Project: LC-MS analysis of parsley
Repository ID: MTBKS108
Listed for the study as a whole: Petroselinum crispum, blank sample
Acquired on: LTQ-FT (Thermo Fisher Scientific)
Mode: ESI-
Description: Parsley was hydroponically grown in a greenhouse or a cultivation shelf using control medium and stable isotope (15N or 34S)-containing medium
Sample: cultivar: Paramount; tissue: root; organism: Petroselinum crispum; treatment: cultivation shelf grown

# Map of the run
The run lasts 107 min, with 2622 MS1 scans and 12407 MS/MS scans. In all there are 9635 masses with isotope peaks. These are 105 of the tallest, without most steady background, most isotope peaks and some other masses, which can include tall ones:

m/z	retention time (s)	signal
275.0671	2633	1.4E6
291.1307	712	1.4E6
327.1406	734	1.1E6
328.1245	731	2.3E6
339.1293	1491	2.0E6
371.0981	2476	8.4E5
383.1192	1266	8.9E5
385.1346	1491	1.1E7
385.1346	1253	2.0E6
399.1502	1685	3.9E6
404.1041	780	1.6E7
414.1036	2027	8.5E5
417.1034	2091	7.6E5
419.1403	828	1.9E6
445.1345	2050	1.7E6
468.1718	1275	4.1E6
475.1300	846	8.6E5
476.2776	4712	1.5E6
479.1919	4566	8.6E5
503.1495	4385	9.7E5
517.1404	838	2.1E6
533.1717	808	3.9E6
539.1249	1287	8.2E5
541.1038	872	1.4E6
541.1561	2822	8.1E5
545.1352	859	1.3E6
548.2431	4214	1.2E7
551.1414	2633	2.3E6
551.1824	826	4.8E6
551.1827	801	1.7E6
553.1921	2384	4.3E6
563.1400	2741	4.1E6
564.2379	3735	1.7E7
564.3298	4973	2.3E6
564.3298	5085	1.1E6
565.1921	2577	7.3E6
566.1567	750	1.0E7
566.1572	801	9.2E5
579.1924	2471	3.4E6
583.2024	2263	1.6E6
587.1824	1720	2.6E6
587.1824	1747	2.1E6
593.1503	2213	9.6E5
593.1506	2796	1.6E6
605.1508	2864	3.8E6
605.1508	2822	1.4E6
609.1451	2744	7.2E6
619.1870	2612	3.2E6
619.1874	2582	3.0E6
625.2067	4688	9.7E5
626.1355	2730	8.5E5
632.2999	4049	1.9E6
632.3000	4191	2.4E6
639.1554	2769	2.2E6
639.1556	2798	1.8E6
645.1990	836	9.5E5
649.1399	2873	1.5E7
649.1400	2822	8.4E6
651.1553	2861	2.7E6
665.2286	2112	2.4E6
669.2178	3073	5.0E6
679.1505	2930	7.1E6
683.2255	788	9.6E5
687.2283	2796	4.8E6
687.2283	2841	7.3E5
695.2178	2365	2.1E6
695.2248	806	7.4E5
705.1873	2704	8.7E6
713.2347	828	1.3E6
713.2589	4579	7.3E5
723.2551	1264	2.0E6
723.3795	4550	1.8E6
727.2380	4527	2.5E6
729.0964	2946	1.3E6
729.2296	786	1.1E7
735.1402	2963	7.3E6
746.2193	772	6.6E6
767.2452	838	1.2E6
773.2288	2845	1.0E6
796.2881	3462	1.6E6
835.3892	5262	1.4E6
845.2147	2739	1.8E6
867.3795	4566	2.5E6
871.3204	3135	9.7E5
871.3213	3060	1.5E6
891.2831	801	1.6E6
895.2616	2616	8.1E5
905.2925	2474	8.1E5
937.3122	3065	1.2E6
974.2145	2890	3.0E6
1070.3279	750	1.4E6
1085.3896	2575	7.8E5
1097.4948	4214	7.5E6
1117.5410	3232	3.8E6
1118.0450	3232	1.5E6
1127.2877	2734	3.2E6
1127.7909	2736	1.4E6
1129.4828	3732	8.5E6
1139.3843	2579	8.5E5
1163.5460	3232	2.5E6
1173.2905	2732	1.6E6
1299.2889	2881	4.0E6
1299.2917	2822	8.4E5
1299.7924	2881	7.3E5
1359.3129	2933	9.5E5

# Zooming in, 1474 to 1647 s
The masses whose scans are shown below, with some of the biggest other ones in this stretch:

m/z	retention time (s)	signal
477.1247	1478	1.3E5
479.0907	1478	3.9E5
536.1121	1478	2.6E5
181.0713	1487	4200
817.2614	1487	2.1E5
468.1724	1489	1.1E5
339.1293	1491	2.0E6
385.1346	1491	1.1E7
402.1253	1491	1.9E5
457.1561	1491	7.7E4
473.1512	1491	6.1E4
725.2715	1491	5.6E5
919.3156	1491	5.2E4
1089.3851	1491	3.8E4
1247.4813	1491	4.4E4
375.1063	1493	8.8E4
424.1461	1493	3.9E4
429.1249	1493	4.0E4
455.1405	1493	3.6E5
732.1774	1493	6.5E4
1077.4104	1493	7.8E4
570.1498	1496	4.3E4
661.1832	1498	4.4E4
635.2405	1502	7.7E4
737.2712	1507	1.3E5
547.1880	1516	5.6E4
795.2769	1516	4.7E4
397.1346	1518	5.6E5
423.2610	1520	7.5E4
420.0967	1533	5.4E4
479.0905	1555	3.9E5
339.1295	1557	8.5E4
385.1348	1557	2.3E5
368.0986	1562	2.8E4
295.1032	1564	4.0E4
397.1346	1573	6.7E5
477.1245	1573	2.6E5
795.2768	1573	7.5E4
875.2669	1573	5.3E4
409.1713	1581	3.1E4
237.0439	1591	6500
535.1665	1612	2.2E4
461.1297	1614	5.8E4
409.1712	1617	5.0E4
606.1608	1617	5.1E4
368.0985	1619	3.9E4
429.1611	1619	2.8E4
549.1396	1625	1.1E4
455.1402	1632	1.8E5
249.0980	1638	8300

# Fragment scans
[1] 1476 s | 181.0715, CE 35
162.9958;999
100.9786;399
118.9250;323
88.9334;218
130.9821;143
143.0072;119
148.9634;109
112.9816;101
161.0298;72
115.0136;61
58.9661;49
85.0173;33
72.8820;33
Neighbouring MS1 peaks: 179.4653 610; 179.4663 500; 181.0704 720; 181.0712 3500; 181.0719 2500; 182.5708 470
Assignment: Best ion formula, uncertain: C6H13O6-. Some main peaks are unassigned, so the spectrum may be mixed.

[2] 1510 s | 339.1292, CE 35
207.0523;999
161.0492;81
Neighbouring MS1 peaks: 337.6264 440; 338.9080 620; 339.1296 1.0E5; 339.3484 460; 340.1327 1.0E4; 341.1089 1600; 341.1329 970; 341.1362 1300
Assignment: The ion is C13H23O10-. A better scan would help confirm this.

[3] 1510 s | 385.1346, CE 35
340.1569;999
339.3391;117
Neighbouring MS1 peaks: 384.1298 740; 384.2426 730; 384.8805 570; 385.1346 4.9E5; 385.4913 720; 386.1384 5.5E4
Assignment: Comes out with scan 2, and the two masses fit one molecule, C13H24O10, as [M-H]- there and [M+HCOO]- here. The ion is then C14H25O12-.

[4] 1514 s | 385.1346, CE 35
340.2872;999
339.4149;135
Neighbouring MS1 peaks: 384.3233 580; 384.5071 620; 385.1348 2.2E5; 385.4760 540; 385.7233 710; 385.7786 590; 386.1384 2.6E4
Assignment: Elutes with scan 2, and together they fit one molecule, C13H24O10, as [M-H]- there and [M+HCOO]- here. That would make the ion C14H25O12-.

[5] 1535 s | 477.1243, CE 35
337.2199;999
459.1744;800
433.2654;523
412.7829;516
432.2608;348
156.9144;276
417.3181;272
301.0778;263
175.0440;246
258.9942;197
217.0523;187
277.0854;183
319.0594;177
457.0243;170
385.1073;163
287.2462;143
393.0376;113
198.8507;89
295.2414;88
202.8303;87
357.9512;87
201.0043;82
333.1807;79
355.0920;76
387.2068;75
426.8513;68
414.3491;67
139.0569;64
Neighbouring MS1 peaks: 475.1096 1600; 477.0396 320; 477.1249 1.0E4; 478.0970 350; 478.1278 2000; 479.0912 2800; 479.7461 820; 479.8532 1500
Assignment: Best ion formula, uncertain: C19H25O14-. Some main peaks are unassigned, so the spectrum may be mixed.

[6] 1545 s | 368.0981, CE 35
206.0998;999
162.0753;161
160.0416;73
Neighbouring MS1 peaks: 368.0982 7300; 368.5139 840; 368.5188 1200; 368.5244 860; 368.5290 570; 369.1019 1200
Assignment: Best ion formula, uncertain: C16H18NO9-. A better scan would help confirm this. Some main peaks are unassigned, so the spectrum may be mixed.

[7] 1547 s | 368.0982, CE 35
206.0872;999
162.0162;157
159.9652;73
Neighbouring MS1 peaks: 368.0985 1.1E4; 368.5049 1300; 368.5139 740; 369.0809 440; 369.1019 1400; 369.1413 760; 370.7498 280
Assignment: Best ion formula, uncertain: C16H18NO9-. A better scan would help confirm this.

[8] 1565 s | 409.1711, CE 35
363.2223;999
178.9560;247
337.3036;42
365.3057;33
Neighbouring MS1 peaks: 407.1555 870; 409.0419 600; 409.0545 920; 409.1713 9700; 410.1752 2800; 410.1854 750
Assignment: Best ion formula, uncertain: C17H29O11-. A better scan would help confirm this. Some main peaks are unassigned, so the spectrum may be mixed.

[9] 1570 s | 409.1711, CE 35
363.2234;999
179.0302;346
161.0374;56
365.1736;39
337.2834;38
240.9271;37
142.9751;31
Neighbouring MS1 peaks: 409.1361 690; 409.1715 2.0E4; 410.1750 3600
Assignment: Best ion formula, uncertain: C17H29O11-. A better scan would help confirm this. Some main peaks are unassigned, so the spectrum may be mixed.

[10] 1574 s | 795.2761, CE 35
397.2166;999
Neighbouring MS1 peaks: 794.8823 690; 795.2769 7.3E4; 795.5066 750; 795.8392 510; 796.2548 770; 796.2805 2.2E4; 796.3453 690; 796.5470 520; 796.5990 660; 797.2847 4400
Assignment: Best ion formula, uncertain: C30H51O24-.
Fragment ions: 397.2166 = C28H29O2-

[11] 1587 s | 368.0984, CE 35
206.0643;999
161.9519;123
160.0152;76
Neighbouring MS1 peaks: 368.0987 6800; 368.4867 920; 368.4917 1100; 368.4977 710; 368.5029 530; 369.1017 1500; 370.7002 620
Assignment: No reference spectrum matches. Formula candidates: C19H21Cl2FNO-, score 0.33.

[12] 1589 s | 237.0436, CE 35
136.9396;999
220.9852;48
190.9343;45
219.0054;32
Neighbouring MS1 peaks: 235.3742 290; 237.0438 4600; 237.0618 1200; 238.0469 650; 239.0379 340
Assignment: Reads as inorganic or metal-containing ion.

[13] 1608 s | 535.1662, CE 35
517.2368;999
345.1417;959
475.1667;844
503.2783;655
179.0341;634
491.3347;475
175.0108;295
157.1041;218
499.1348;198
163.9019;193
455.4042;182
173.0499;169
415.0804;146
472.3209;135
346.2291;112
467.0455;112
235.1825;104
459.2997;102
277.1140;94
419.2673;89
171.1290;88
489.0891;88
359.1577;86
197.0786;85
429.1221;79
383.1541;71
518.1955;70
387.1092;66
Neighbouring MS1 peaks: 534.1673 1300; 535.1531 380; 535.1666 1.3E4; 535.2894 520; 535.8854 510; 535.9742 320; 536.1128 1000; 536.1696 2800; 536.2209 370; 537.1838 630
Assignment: Best ion formula, uncertain: C22H31O15-. Some main peaks are unassigned, so the spectrum may be mixed.

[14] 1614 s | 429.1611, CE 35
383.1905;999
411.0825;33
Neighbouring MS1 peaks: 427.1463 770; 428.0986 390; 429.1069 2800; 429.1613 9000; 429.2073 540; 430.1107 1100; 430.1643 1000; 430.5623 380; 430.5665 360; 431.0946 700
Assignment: Best ion formula, uncertain: C16H29O13-. A better scan would help confirm this. Some main peaks are unassigned, so the spectrum may be mixed.

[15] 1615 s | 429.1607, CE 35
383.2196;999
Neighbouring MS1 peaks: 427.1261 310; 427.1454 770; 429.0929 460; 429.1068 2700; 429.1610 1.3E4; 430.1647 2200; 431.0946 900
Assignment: Best ion formula, uncertain: C16H29O13-. A better scan would help confirm this. Some main peaks are unassigned, so the spectrum may be mixed.

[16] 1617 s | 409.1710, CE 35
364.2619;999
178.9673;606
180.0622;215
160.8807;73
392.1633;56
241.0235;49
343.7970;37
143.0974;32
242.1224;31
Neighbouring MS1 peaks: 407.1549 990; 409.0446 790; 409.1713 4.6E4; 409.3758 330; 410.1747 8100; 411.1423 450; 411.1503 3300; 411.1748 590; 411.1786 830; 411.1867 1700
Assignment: The ion is C17H29O11-. A better scan would help confirm this. Some main peaks are unassigned, so the spectrum may be mixed.

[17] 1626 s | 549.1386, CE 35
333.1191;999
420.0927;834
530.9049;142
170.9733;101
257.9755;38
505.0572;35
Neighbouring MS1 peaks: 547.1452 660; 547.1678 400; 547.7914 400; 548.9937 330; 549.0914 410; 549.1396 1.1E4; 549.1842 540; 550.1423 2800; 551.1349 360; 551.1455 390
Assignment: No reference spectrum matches. Formula candidates: C16H31N4O13P2-, score 0.15.

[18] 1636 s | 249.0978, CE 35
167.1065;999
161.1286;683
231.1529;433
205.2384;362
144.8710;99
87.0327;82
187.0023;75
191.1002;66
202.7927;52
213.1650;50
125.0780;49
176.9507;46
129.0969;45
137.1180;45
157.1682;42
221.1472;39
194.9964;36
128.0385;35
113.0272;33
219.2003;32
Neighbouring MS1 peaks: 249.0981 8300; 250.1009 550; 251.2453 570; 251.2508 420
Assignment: Best ion formula, uncertain: C10H17O7-. Another ion of the same compound would help confirm this. Some main peaks are unassigned, so the spectrum may be mixed.

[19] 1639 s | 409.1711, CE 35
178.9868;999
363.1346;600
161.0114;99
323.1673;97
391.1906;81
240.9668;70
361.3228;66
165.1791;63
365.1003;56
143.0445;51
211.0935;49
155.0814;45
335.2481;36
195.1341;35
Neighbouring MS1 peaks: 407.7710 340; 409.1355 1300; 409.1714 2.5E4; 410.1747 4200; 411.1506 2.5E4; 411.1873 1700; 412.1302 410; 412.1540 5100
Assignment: The ion is C17H29O11-. A better scan would help confirm this. Some main peaks are unassigned, so the spectrum may be mixed.

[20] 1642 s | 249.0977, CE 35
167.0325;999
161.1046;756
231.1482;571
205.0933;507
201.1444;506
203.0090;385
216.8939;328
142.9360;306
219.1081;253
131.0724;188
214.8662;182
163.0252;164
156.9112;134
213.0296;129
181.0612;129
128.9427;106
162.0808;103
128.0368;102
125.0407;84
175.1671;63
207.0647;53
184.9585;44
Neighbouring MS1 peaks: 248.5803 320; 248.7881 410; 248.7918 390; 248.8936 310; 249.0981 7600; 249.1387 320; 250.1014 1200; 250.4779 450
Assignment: Best ion formula, uncertain: C10H17O7-. Another ion of the same compound would help confirm this. Some main peaks are unassigned, so the spectrum may be mixed.

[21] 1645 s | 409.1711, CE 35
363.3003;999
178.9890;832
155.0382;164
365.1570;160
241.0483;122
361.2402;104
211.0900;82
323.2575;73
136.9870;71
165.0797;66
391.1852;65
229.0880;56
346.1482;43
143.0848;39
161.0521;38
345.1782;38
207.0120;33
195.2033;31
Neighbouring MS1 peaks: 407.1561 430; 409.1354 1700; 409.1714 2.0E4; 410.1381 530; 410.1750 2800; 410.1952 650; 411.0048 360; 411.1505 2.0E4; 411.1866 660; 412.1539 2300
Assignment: The ion is C17H29O11-. A better scan would help confirm this. Some main peaks are unassigned, so the spectrum may be mixed.

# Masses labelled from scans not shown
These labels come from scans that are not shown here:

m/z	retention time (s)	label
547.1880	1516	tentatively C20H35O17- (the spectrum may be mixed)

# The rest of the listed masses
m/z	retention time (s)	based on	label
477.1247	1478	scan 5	tentatively C19H25O14- (the spectrum may be mixed)
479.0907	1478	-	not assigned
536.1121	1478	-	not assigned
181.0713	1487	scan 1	tentatively C6H13O6- (the spectrum may be mixed)
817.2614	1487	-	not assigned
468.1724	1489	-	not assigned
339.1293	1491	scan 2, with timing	probably [M-H]- of the molecule that gives 385.1346 (tentatively C13H24O10)
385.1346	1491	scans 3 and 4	tentatively C14H25O12- (the spectrum may be mixed), which with 339.1293, 375.1063 and 402.1253 fits [M+HCOO]- of C13H24O10
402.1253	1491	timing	probably [M+NO3]- of the molecule that gives 385.1346 (tentatively C13H24O10)
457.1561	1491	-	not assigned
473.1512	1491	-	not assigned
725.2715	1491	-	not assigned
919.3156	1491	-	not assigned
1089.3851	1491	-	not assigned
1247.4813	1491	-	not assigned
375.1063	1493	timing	probably [M+Cl]- of the molecule that gives 385.1346 (tentatively C13H24O10)
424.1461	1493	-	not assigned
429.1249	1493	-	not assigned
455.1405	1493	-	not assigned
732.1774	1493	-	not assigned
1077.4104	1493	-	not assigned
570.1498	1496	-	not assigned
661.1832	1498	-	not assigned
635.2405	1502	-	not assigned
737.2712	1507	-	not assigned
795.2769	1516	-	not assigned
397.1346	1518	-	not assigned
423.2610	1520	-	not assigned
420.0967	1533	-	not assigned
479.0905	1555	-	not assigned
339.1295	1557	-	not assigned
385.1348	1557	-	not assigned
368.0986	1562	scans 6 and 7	tentatively C16H18NO9- (the spectrum may be mixed)
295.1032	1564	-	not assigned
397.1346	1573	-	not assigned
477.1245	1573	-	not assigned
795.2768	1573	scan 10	tentatively C30H51O24-
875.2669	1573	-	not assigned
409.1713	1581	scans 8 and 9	tentatively C17H29O11- (the spectrum may be mixed)
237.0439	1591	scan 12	probably an inorganic or metal-containing ion
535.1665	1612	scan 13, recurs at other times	tentatively C22H31O15- (the spectrum may be mixed) (perhaps background, or a peak's tail)
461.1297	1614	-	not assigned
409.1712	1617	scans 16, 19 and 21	probably C17H29O11- (the spectrum may be mixed)
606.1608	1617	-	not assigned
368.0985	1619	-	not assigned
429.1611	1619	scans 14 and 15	tentatively C16H29O13- (the spectrum may be mixed)
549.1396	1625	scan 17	not assigned
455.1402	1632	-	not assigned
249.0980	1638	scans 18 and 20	tentatively C10H17O7- (the spectrum may be mixed)

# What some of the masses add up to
- At 1491 s, 4 masses probably come from one molecule, C13H24O10: 385.1346 [M+HCOO]-, 339.1293 [M-H]-, 375.1063 [M+Cl]- and 402.1253 [M+NO3]-.